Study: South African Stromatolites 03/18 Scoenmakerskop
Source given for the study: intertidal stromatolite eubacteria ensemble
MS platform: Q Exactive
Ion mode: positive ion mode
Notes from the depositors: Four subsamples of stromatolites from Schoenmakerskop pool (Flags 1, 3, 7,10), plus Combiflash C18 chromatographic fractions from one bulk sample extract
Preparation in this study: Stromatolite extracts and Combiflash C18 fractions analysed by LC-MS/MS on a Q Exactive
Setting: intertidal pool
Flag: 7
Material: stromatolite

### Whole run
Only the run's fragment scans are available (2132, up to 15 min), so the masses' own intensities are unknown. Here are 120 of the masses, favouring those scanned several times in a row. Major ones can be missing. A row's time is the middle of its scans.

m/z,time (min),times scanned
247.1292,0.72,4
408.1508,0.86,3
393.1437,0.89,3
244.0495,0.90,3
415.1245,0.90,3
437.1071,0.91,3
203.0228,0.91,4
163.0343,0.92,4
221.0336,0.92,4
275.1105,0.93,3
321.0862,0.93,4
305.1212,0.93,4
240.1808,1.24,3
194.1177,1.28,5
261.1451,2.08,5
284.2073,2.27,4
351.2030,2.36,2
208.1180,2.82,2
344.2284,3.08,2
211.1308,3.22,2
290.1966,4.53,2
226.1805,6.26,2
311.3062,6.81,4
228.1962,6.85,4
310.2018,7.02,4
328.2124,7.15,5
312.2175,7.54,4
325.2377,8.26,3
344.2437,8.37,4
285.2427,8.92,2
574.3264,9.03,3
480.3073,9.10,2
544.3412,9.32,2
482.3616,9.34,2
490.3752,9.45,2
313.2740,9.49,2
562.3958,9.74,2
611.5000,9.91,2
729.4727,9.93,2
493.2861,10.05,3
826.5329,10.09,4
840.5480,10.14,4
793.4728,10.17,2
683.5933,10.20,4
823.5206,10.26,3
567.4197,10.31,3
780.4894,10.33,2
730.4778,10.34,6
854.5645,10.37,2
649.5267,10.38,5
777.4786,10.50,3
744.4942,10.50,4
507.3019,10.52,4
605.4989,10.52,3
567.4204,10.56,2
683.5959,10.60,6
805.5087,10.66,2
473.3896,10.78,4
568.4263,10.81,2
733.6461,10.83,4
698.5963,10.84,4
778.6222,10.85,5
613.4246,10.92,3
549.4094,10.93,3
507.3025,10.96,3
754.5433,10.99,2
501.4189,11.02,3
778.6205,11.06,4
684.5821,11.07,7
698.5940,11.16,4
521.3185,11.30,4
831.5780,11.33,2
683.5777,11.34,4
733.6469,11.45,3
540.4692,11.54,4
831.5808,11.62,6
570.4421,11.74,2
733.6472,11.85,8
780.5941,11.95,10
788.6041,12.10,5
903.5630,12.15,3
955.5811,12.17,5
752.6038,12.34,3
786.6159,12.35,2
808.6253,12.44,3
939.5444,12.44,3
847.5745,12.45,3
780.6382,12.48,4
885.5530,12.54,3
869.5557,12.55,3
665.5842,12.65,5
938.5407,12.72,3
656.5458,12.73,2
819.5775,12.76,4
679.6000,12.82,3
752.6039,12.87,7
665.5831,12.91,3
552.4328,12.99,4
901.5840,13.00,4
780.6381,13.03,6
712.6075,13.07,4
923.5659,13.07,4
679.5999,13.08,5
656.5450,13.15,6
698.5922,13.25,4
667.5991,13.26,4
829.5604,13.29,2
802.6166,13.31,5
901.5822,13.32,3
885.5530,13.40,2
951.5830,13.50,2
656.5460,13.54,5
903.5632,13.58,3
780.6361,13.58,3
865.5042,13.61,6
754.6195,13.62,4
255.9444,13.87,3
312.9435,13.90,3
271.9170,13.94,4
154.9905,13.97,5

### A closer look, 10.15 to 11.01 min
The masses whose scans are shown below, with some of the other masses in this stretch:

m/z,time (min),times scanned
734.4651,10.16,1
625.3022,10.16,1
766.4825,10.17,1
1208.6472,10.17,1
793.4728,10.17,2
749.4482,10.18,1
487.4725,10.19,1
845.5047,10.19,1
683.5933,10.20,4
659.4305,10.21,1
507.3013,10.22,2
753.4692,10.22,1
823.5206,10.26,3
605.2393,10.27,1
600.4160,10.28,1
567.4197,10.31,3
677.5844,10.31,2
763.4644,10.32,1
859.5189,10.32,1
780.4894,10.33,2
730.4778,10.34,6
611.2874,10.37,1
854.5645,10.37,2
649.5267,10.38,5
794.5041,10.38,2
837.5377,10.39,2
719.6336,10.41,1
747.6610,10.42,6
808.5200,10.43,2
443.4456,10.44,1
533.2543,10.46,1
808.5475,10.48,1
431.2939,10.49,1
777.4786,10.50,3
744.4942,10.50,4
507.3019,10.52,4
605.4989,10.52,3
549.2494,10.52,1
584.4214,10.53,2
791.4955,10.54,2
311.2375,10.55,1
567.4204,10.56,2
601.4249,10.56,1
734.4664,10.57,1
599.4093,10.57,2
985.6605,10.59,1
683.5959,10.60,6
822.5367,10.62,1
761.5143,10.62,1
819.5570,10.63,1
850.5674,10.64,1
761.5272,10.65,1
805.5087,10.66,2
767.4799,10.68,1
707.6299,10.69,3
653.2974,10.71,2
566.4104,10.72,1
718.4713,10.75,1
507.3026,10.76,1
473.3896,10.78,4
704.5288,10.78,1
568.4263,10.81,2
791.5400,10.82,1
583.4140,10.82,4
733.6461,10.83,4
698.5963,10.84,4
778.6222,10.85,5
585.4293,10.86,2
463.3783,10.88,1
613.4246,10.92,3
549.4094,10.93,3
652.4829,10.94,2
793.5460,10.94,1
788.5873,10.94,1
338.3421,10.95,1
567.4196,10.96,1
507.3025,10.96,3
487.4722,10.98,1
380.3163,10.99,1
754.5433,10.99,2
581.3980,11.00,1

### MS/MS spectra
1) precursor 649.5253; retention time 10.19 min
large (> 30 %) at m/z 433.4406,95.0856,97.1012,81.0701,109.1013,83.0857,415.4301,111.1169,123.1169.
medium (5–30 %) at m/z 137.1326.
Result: Composition C36H73O9+; not identified further. Confidence 0.99. Likely class: Fatty Acyls.
Annotated peaks:
m/z 81.0701 C6H9+
m/z 83.0857 C6H11+
m/z 95.0856 C7H11+
m/z 97.1012 C7H13+
m/z 109.1013 C8H13+
m/z 111.1169 C8H15+
m/z 123.1169 C9H15+
m/z 137.1326 C10H17+

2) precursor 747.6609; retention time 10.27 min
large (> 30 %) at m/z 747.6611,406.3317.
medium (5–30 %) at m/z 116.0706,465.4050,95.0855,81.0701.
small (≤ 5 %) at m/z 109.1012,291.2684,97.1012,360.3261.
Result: Candidate ion formulas, none certain: C46H87N2O5+ 0.43. Fragments with one fitting formula: 116.0706 C5H10NO2+, 109.1012 C8H13+, 95.0855 C7H11+, 81.0701 C6H9+.

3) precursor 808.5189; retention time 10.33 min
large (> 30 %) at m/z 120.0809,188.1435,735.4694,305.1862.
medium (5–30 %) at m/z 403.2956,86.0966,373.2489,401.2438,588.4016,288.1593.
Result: Fragments with one fitting formula: 120.0809 C8H10N+, 86.0966 C5H12N+. Possible markers: 120.0809 (phenylalanine immonium).

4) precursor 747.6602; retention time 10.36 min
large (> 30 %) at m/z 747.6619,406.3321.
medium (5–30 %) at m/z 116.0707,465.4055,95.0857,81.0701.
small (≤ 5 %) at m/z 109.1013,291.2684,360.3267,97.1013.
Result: Candidate ion formulas, none certain: C46H87N2O5+ 0.26. Fragments with one fitting formula: 116.0707 C5H10NO2+, 109.1013 C8H13+, 97.1013 C7H13+, 95.0857 C7H11+, 81.0701 C6H9+.

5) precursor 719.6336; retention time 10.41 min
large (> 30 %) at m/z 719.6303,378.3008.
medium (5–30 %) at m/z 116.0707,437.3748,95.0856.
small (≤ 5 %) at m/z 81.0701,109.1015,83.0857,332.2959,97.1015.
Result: Tentative composition C44H83N2O5+. Confidence 0.52.
Annotated peaks:
m/z 81.0701 C6H9+
m/z 83.0857 C6H11+
m/z 95.0856 C7H11+
m/z 97.1015 C7H13+
m/z 109.1015 C8H13+
m/z 116.0707 C5H10NO2+
m/z 332.2959 C22H38NO+
m/z 378.3008 C23H40NO3+
m/z 437.3748 C26H49N2O3+
m/z 719.6303 C44H83N2O5+ precursor

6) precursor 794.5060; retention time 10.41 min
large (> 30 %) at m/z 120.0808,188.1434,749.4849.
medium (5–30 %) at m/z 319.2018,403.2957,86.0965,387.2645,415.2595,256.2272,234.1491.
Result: Likely formula C44H64N4O8 ([M+NH4]+, ion C44H68N5O8+). Confidence 0.76.
Annotated peaks:
m/z 86.0965 C5H12N+
m/z 120.0808 C8H10N+
m/z 188.1434 C13H18N+
m/z 234.1491 C14H20NO2+
m/z 256.2272 C15H30NO2+
m/z 319.2018 C18H27N2O3+
m/z 387.2645 C23H35N2O3+
m/z 403.2957 C24H39N2O3+
m/z 415.2595 C24H35N2O4+
m/z 749.4849 C43H65N4O7+ (loss of CH3NO)

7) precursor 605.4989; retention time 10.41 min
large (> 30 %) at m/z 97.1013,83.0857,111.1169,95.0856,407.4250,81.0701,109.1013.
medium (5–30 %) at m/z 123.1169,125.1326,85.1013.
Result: Tentatively CC(O)CCCCCCCCCCCCCCCCCCCCCCCC(O)CCOC1OC(CO)C(O)C(O)C1O or a related isomer (C34H68O8, [M+H]+). Confidence 0.52. Likely class: Fatty Acyls.
Structure candidates for C34H68O8 [M+H]+, most likely first:
CC(O)CCCCCCCCCCCCCCCCCCCCCCCC(O)CCOC1OC(CO)C(O)C(O)C1O 0.38
CC(CCCCCCCCCCCCCCCCCCCCCCCC(O)CCO)OC1OC(CO)C(O)C(O)C1O (in silico) 0.03
not listed 0.59
Annotated peaks:
m/z 81.0701 C6H9+
m/z 83.0857 C6H11+
m/z 85.1013 C6H13+
m/z 95.0856 C7H11+
m/z 97.1013 C7H13+
m/z 109.1013 C8H13+
m/z 111.1169 C8H15+
m/z 123.1169 C9H15+
m/z 125.1326 C9H17+
m/z 407.4250 C28H55O+

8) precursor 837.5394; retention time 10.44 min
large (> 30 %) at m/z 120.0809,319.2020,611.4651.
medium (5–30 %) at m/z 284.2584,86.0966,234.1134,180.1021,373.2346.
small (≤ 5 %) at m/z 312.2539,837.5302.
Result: Tentative composition C47H73N4O9+. Confidence 0.58.
Annotated peaks:
m/z 86.0966 C5H12N+
m/z 120.0809 C8H10N+
m/z 180.1021 C10H14NO2+
m/z 234.1134 C13H16NO3+
m/z 284.2584 C17H34NO2+
m/z 312.2539 C18H34NO3+
m/z 319.2020 C18H27N2O3+
m/z 373.2346 C18H33N2O6+
m/z 837.5302 C47H73N4O9+ precursor

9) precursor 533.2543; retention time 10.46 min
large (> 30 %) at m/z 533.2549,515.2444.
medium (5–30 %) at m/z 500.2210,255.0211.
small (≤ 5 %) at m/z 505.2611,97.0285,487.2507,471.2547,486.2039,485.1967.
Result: Likely formula C33H32N4O3 ([M+H]+, ion C33H33N4O3+). Confidence 0.80. Likely class: Tetrapyrroles and derivatives.
Annotated peaks:
m/z 97.0285 C5H5O2+
m/z 471.2547 C32H31N4+ (loss of CH2O3)
m/z 487.2507 C32H31N4O+ (loss of CH2O2)
m/z 500.2210 C32H28N4O2+•
m/z 505.2611 C32H33N4O2+ (loss of CO)
m/z 515.2444 C33H31N4O2+ (loss of H2O)
m/z 533.2549 C33H33N4O3+ precursor

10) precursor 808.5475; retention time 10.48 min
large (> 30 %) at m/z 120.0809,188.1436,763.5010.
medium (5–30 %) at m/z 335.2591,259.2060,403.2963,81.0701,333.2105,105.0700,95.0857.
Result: Fragments with one fitting formula: 120.0809 C8H10N+, 105.0700 C8H9+, 95.0857 C7H11+, 81.0701 C6H9+. Possible markers: 120.0809 (phenylalanine immonium).

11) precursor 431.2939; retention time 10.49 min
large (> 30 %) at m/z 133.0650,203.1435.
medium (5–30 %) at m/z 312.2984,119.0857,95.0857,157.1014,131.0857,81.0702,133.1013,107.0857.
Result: Likely formula C30H38O2 ([M+H]+, ion C30H39O2+). Confidence 0.78.
Structure candidates for C30H38O2 [M+H]+, most likely first:
CC(C=O)=CC=CC(C)=CC=CC=C(C)C=CC=C(C)C=CC1=C(C)C(=O)CCC1(C)C (in silico) 0.14
not listed 0.86
Annotated peaks:
m/z 81.0702 C6H9+
m/z 95.0857 C7H11+
m/z 107.0857 C8H11+
m/z 119.0857 C9H11+
m/z 131.0857 C10H11+
m/z 133.0650 C9H9O+
m/z 133.1013 C10H13+
m/z 157.1014 C12H13+
m/z 203.1435 C14H19O+

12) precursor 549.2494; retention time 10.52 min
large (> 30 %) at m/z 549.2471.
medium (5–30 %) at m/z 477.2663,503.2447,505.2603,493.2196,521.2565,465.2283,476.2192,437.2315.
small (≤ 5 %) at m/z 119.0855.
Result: Likely formula C33H32N4O4 ([M+H]+, ion C33H33N4O4+). Confidence 0.80. Likely class: Tetrapyrroles and derivatives.
Structure candidates for C33H32N4O4 [M+H]+, most likely first:
C=Cc1c(C)c2cc3nc4c5c6nc(cc7[nH]c(cc1[nH]2)c(C)c7CC)C(C)=C6C(=O)OC5(O)C(=O)CCC4C3C 0.21
C=Cc1c(C)c2cc3nc(c4c5[nH]c(cc6nc(cc1[nH]2)C(C)=C6CC)c(C)c5C(=O)OC4=O)C(CCC=O)C3C (in silico) 0.08
C=Cc1c(C)c2cc3[nH]c(cc4nc(cc5nc(cc1[nH]2)C(C)=C5CC(=O)O)C(CCC(=O)O)=C4C)c(C)c3C=C 0.03
not listed 0.68
Annotated peaks:
m/z 119.0855 C9H11+
m/z 465.2283 C29H29N4O2+ (loss of C4H4O2)
m/z 476.2192 C30H28N4O2+•
m/z 477.2663 C31H33N4O+ (loss of C2O3)
m/z 503.2447 C32H31N4O2+ (loss of CH2O2)
m/z 505.2603 C32H33N4O2+ (loss of CO2)
m/z 521.2565 C32H33N4O3+ (loss of CO)
m/z 549.2471 C33H33N4O4+ precursor

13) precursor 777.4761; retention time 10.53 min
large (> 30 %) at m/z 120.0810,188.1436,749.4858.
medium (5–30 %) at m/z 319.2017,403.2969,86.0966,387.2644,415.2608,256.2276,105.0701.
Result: Likely formula C44H64N4O8 ([M+H]+, ion C44H65N4O8+). Confidence 0.81. Likely class: Peptidomimetics.
Annotated peaks:
m/z 86.0966 C5H12N+
m/z 105.0701 C8H9+
m/z 120.0810 C8H10N+
m/z 188.1436 C13H18N+
m/z 256.2276 C15H30NO2+
m/z 319.2017 C18H27N2O3+
m/z 387.2644 C23H35N2O3+
m/z 403.2969 C24H39N2O3+
m/z 415.2608 C24H35N2O4+
m/z 749.4858 C43H65N4O7+ (loss of CO)

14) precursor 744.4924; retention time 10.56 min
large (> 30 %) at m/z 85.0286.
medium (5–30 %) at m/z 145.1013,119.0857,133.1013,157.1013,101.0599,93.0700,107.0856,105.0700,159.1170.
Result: Candidate ion formulas, none certain: C39H70NO12+ 0.13. Fragments with one fitting formula: 159.1170 C12H15+, 157.1013 C12H13+, 145.1013 C11H13+, 133.1013 C10H13+, 119.0857 C9H11+, 107.0856 C8H11+, 105.0700 C8H9+, 101.0599 C5H9O2+, 93.0700 C7H9+, 85.0286 C4H5O2+.

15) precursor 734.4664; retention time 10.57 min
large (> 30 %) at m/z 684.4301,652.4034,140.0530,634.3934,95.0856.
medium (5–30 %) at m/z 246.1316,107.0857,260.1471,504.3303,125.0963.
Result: Candidate ion formulas, none certain: C41H68NO8S+ 0.21. Fragments with one fitting formula: 125.0963 C8H13O+, 107.0857 C8H11+, 95.0856 C7H11+.

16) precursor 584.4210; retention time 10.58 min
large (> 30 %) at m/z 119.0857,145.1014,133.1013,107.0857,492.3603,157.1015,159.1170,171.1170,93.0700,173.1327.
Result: Candidate ion formulas, none certain: C38H54N3O2+ 0.23. Fragments with one fitting formula: 173.1327 C13H17+, 171.1170 C13H15+, 159.1170 C12H15+, 157.1015 C12H13+, 145.1014 C11H13+, 133.1013 C10H13+, 119.0857 C9H11+, 107.0857 C8H11+, 93.0700 C7H9+.

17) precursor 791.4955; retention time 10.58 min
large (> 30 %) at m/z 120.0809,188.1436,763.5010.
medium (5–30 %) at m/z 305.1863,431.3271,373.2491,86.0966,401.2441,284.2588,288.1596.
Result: Tentative composition C45H67N4O8+. Confidence 0.58.
Annotated peaks:
m/z 86.0966 C5H12N+
m/z 120.0809 C8H10N+
m/z 188.1436 C13H18N+
m/z 284.2588 C17H34NO2+
m/z 288.1596 C17H22NO3+
m/z 305.1863 C17H25N2O3+
m/z 373.2491 C22H33N2O3+
m/z 401.2441 C23H33N2O4+
m/z 431.3271 C26H43N2O3+
m/z 763.5010 C44H67N4O7+ (loss of CO)

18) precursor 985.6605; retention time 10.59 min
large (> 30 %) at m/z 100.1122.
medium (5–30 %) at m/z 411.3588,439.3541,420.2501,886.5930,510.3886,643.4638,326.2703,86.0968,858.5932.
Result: Tentatively CCCCCCCCCCC1OC(=O)C(CC(C)C)N(C)C(=O)C(C(C)C)NC(=O)C(Cc2ccccc2)NC(=O)C(C(C)CC)OC(=O)C(C(C)OC)NC(=O)C(C)NC(=O)C(CC(C)C)NC1=O or a related isomer (C53H88N6O11, [M+H]+). Confidence 0.51. Likely class: Peptidomimetics.
Annotated peaks:
m/z 86.0968 C5H12N+
m/z 100.1122 C6H14N+
m/z 326.2703 C19H36NO3+
m/z 411.3588 C24H47N2O3+
m/z 420.2501 C22H34N3O5+
m/z 643.4638 C33H63N4O8+
m/z 858.5932 C47H80N5O9+
m/z 886.5930 C48H80N5O10+ (loss of C5H9NO)

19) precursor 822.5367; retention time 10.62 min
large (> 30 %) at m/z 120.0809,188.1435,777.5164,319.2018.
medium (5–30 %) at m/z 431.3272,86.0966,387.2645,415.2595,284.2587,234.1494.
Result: Losses from the precursor: CH3NO to 777.5164. Fragments with one fitting formula: 120.0809 C8H10N+, 86.0966 C5H12N+. Possible markers: 120.0809 (phenylalanine immonium).

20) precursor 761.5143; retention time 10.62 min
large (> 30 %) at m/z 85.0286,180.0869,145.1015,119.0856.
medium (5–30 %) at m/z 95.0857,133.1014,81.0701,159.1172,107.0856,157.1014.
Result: Fragments with one fitting formula: 159.1172 C12H15+, 157.1014 C12H13+, 145.1015 C11H13+, 133.1014 C10H13+, 119.0856 C9H11+, 107.0856 C8H11+, 95.0857 C7H11+, 85.0286 C4H5O2+, 81.0701 C6H9+.

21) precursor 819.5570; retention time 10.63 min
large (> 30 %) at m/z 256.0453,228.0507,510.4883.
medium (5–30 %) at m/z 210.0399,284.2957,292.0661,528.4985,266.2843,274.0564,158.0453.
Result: Not annotated.

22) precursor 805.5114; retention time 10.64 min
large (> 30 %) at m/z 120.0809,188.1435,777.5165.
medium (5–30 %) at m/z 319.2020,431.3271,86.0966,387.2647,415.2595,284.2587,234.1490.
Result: Tentative composition C46H69N4O8+. Confidence 0.64.
Annotated peaks:
m/z 86.0966 C5H12N+
m/z 120.0809 C8H10N+
m/z 188.1435 C13H18N+
m/z 234.1490 C14H20NO2+
m/z 284.2587 C17H34NO2+
m/z 319.2020 C18H27N2O3+
m/z 387.2647 C23H35N2O3+
m/z 415.2595 C24H35N2O4+
m/z 431.3271 C26H43N2O3+
m/z 777.5165 C45H69N4O7+ (loss of CO)

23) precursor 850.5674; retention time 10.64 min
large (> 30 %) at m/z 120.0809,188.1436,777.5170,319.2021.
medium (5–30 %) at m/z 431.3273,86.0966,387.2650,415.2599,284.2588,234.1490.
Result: Fragments with one fitting formula: 120.0809 C8H10N+, 86.0966 C5H12N+. Possible markers: 120.0809 (phenylalanine immonium).

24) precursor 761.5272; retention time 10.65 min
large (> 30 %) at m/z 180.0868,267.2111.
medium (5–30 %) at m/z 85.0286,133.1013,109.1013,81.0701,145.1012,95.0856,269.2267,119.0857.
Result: Fragments with one fitting formula: 145.1012 C11H13+, 133.1013 C10H13+, 119.0857 C9H11+, 109.1013 C8H13+, 95.0856 C7H11+, 85.0286 C4H5O2+, 81.0701 C6H9+.

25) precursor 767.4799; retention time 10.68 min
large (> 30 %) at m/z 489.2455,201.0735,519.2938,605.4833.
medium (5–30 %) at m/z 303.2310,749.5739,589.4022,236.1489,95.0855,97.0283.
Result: Fragments with one fitting formula: 97.0283 C5H5O2+, 95.0855 C7H11+.

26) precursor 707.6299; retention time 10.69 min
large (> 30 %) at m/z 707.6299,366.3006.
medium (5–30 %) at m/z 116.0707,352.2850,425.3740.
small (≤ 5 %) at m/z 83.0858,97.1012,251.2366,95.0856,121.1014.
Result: Candidate ion formulas, none certain: C43H83N2O5+ 0.63. Under C43H83N2O5+: fragments: 425.3740 C25H49N2O3+, 366.3006 C22H40NO3+, 352.2850 C21H38NO3+, 251.2366 C17H31O+, 121.1014 C9H13+, 116.0707 C5H10NO2+, 97.1012 C7H13+, 95.0856 C7H11+, 83.0858 C6H11+.

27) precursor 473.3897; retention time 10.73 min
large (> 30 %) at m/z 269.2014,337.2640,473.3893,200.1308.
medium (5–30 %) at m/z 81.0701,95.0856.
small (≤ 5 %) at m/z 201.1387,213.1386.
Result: Candidate ion formulas, none certain: C33H49N2+ 0.88. Under C33H49N2+: assigned product ions: 337.2640 C23H33N2+, 269.2014 C18H25N2+, 95.0856 C7H11+, 81.0701 C6H9+.

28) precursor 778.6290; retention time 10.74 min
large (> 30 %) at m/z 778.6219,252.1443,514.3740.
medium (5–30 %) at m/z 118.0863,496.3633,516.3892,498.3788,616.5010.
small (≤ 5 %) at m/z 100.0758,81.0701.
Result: Fragments with one fitting formula: 118.0863 C5H12NO2+, 100.0758 C5H10NO+, 81.0701 C6H9+.

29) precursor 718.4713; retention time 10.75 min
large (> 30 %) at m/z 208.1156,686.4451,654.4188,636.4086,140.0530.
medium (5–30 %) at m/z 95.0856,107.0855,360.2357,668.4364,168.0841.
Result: Losses from the precursor: CH4O to 686.4451. Fragments with one fitting formula: 107.0855 C8H11+, 95.0856 C7H11+.

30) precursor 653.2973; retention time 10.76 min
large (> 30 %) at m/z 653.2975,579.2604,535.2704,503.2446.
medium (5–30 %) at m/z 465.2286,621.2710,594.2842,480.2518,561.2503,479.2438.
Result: Likely formula C37H40N4O7 ([M+H]+, ion C37H41N4O7+). Confidence 0.96. Likely class: Tetrapyrroles and derivatives.
Structure candidates for C37H40N4O7 [M+H]+, most likely first:
C=Cc1c(C)c2cc3nc(c4c5nc(cc6[nH]c(cc1[nH]2)c(C)c6CC)C(C)=C5C(=O)OC4(OC)C(=O)OC)C(CCC(=O)OC)C3C 0.16
C=Cc1c2[nH]c(c1C)C=C1N=C(C(=C(O)C(=O)OC)C3=NC(=CC4=NC(=C2)C(C)=C4CC)C(C)=C3C(=O)OC)C(CCC(=O)OC)C1C 0.16
CCC1=C(C=O)c2cc3[nH]c(cc4nc(c5c6[nH]c(cc1n2)c(C)c6C(=O)C5(OC)C(=O)OC)C(CCC(=O)OC)C4C)c(C)c3CC (in silico) 0.03
not listed 0.65
Annotated peaks:
m/z 561.2503 C34H33N4O4+ (loss of C3H8O3)
m/z 579.2604 C34H35N4O5+ (loss of C3H6O2)
m/z 621.2710 C36H37N4O6+ (loss of CH4O)
m/z 653.2975 C37H41N4O7+ precursor

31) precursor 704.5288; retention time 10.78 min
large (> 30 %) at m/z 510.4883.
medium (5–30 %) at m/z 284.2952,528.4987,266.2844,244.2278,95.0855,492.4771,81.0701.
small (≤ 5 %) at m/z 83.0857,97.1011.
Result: Tentatively Alpha-Galactouronosylceramide II, CCCCCCCCCCCCCCCC(O)C(COC1OC(C(=O)O)C(O)C(O)C1O)NC(=O)C(O)CCCCCCCCCCCC or a related isomer (C38H73NO10, [M+H]+). Confidence 0.53. Likely class: Sphingolipids.
Structure candidates for C38H73NO10 [M+H]+, most likely first:
Alpha-Galactouronosylceramide II, CCCCCCCCCCCCCCCC(O)C(COC1OC(C(=O)O)C(O)C(O)C1O)NC(=O)C(O)CCCCCCCCCCCC 0.40
not listed 0.60
Annotated peaks:
m/z 81.0701 C6H9+
m/z 83.0857 C6H11+
m/z 95.0855 C7H11+
m/z 244.2278 C14H30NO2+
m/z 266.2844 C18H36N+
m/z 284.2952 C18H38NO+
m/z 492.4771 C32H62NO2+
m/z 510.4883 C32H64NO3+
m/z 528.4987 C32H66NO4+

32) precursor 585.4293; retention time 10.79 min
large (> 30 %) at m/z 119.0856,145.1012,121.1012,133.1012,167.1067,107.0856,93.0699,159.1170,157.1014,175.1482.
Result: Formula C40H56O3, ion [M+H]+. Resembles Antheraxanthin (CC(C=CC=C(C)C=CC1=C(C)CC(O)CC1(C)C)=CC=CC=C(C)C=CC=C(C)C=CC12OC1(C)CC(O)CC2(C)C) but not peak for peak; possibly an isomer. Class: Lipids and lipid-like molecules > Prenol lipids.
Annotated peaks:
m/z 93.0699 C7H9+
m/z 107.0856 C8H11+
m/z 119.0856 C9H11+
m/z 121.1012 C9H13+
m/z 133.1012 C10H13+
m/z 145.1012 C11H13+
m/z 157.1014 C12H13+
m/z 159.1170 C12H15+
m/z 175.1482 C13H19+

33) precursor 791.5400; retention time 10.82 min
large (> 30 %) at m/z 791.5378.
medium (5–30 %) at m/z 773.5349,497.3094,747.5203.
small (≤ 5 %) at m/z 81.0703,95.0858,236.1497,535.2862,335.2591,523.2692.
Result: Fragments with one fitting formula: 95.0858 C7H11+, 81.0703 C6H9+.

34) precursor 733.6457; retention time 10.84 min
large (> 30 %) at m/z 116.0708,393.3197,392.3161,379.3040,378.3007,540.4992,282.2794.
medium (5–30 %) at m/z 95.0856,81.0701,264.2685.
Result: Tentative composition C45H85N2O5+. Confidence 0.77.
Annotated peaks:
m/z 81.0701 C6H9+
m/z 95.0856 C7H11+
m/z 116.0708 C5H10NO2+
m/z 264.2685 C18H34N+
m/z 282.2794 C18H36NO+
m/z 378.3007 C23H40NO3+
m/z 392.3161 C24H42NO3+
m/z 540.4992 C33H66NO4+

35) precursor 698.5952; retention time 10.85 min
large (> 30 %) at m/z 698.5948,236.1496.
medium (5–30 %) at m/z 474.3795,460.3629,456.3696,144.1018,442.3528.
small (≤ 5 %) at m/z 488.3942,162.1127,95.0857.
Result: DGTS 31:0, C41H79NO7, [M+H]+; DGTS or DGTA betaine lipid by its class-specific fragments. Sum composition; the individual chains are not resolved.
Annotated peaks:
m/z 144.1018 C7H14NO2+
m/z 162.1127 C7H16NO3+
m/z 236.1496 C10H22NO5+
m/z 442.3528 C25H48NO5+
m/z 456.3696 C26H50NO5+
m/z 460.3629 C25H50NO6+
m/z 474.3795 C26H52NO6+
m/z 488.3942 C27H54NO6+
m/z 698.5948 C41H80NO7+ precursor

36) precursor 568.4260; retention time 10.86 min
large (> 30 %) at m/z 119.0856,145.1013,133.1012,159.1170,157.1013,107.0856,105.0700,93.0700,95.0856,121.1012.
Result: Tentative composition C40H55O2+. The selected precursor is its M+1 isotope peak. Confidence 0.78.

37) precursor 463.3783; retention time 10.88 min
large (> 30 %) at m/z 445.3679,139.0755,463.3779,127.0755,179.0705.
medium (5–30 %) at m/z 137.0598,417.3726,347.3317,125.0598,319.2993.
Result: Composition C29H51O4+; not identified further. Confidence 0.99.
Annotated peaks:
m/z 125.0598 C7H9O2+
m/z 127.0755 C7H11O2+
m/z 137.0598 C8H9O2+
m/z 139.0755 C8H11O2+
m/z 179.0705 C10H11O3+
m/z 319.2993 C22H39O+
m/z 347.3317 C24H43O+
m/z 417.3726 C28H49O2+ (loss of CH2O2)
m/z 445.3679 C29H49O3+ (loss of H2O)
m/z 463.3779 C29H51O4+ precursor

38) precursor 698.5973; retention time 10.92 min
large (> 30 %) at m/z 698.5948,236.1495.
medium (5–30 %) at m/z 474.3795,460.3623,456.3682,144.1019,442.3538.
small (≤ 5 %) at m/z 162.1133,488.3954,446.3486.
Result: [M+H]+ of DGTS 31:0, C41H79NO7 (rule-based lipid annotation). Only the total of carbons and double bonds is known.
Annotated peaks:
m/z 144.1019 C7H14NO2+
m/z 162.1133 C7H16NO3+
m/z 236.1495 C10H22NO5+
m/z 442.3538 C25H48NO5+
m/z 456.3682 C26H50NO5+
m/z 460.3623 C25H50NO6+
m/z 474.3795 C26H52NO6+
m/z 698.5948 C41H80NO7+ precursor

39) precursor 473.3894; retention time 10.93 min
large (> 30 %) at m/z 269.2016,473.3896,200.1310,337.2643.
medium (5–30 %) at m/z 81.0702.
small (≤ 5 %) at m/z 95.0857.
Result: Candidate ion formulas, none certain: C33H49N2+ 0.89. Under C33H49N2+: fragment formulas: 337.2643 C23H33N2+, 269.2016 C18H25N2+, 95.0857 C7H11+, 81.0702 C6H9+.

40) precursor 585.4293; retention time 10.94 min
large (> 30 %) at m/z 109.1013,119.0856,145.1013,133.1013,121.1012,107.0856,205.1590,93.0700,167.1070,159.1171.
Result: Tentative: Antheraxanthin (C40H56O3, [M+H]+), CC(C=CC=C(C)C=CC1=C(C)CC(O)CC1(C)C)=CC=CC=C(C)C=CC=C(C)C=CC12OC1(C)CC(O)CC2(C)C, or a close isomer. Class: Lipids and lipid-like molecules > Prenol lipids.
Annotated peaks:
m/z 93.0700 C7H9+
m/z 107.0856 C8H11+
m/z 109.1013 C8H13+
m/z 119.0856 C9H11+
m/z 121.1012 C9H13+
m/z 133.1013 C10H13+
m/z 145.1013 C11H13+
m/z 159.1171 C12H15+

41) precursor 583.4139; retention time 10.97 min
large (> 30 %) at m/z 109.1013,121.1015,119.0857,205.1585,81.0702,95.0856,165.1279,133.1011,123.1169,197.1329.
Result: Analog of Astaxanthin (CC(C=CC=C(C)C=CC1C(C)C(=O)C(=O)CC1(C)C)=CC=CC=C(C)C=CC=C(C)C=CC1C(C)C(=O)C(=O)CC1(C)C); mass difference -13.9793, +H2 -O. That gives C40H54O3 ([M+H]+). Treat the relationship as a lead only.
Annotated peaks:
m/z 81.0702 C6H9+
m/z 95.0856 C7H11+
m/z 109.1013 C8H13+
m/z 119.0857 C9H11+
m/z 121.1015 C9H13+
m/z 123.1169 C9H15+
m/z 133.1011 C10H13+
m/z 197.1329 C15H17+

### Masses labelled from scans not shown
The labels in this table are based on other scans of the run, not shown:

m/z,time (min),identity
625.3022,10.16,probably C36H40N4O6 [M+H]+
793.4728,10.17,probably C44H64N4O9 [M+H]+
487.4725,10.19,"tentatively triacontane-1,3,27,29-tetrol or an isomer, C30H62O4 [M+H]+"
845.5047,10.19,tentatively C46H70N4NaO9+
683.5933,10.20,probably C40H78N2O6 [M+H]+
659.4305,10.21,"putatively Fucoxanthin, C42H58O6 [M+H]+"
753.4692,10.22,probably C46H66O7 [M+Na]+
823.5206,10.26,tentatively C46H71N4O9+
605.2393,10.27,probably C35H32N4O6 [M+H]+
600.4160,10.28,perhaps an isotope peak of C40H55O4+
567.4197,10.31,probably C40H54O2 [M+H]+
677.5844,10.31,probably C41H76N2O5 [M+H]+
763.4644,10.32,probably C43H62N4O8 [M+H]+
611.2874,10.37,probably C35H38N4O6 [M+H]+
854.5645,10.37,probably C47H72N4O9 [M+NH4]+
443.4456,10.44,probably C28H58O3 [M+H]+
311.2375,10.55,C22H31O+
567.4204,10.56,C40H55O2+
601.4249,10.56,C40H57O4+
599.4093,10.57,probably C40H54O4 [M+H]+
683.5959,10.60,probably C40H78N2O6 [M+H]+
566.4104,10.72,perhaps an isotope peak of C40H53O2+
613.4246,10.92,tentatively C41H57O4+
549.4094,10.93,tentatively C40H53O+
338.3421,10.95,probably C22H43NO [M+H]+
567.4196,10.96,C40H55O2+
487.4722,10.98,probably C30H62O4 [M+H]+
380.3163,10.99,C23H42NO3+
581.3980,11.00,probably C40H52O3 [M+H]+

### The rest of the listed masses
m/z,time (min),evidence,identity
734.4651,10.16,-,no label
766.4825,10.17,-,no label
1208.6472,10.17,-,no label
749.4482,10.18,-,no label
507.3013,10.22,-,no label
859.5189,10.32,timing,probably [M+Na]+ of the molecule that gives 854.5645 (C47H72N4O9)
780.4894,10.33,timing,probably [M+NH4]+ of the molecule that gives 763.4644 (C43H62N4O8)
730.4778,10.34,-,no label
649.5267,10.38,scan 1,C36H73O9+
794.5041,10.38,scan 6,probably C44H64N4O8 [M+NH4]+
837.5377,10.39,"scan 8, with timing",probably [M+H]+ of the molecule that gives 854.5645 (C47H72N4O9)
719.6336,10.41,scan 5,tentatively C44H83N2O5+
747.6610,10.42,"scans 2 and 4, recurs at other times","no label (perhaps background, or a peak's tail)"
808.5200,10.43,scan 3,no label
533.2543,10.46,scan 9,probably C33H32N4O3 [M+H]+
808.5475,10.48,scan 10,no label
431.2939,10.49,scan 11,probably C30H38O2 [M+H]+
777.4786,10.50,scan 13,probably C44H64N4O8 [M+H]+
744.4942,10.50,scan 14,no label
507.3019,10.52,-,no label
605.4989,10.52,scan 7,"tentatively CC(O)CCCCCCCCCCCCCCCCCCCCCCCC(O)CCOC1OC(CO)C(O)C(O)C1O or an isomer, C34H68O8 [M+H]+"
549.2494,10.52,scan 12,probably C33H32N4O4 [M+H]+
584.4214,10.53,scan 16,no label
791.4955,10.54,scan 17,tentatively C45H67N4O8+
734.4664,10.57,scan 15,no label
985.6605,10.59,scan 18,"tentatively CCCCCCCCCCC1OC(=O)C(CC(C)C)N(C)C(=O)C(C(C)C)NC(=O)C(Cc2ccccc2)NC(=O)C(C(C)CC)OC(=O)C(C(C)OC)NC(=O)C(C)NC(=O)C(CC(C)C)NC1=O or an isomer, C53H88N6O11 [M+H]+"
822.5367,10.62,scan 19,no label
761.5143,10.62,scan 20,no label
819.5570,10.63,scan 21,no label
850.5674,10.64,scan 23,no label
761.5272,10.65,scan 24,no label
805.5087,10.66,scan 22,tentatively C46H69N4O8+
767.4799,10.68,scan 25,no label
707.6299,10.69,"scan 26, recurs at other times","no label (perhaps background, or a peak's tail)"
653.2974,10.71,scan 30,probably C37H40N4O7 [M+H]+
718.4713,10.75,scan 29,no label
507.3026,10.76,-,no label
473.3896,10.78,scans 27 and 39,no label
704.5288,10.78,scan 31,"tentatively Alpha-Galactouronosylceramide II or an isomer, C38H73NO10 [M+H]+"
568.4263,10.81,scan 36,perhaps an isotope peak of C40H55O2+
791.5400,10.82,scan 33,no label
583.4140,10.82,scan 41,probably C40H54O3 [M+H]+
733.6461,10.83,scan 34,tentatively C45H85N2O5+
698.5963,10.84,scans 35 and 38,"DGTS 31:0, C41H79NO7 [M+H]+"
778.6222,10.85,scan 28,no label
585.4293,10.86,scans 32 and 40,"tentatively Antheraxanthin or an isomer, C40H56O3 [M+H]+"
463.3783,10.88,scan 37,C29H51O4+
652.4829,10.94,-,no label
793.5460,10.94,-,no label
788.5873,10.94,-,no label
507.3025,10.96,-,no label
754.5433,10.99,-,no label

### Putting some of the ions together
- At 10.32 min, 2 masses probably come from one molecule, C43H62N4O8: 763.4644 [M+H]+ and 780.4894 [M+NH4]+.
- At 10.37 min, 3 masses probably come from one molecule, C47H72N4O9: 854.5645 [M+NH4]+, 837.5377 [M+H]+ and 859.5189 [M+Na]+.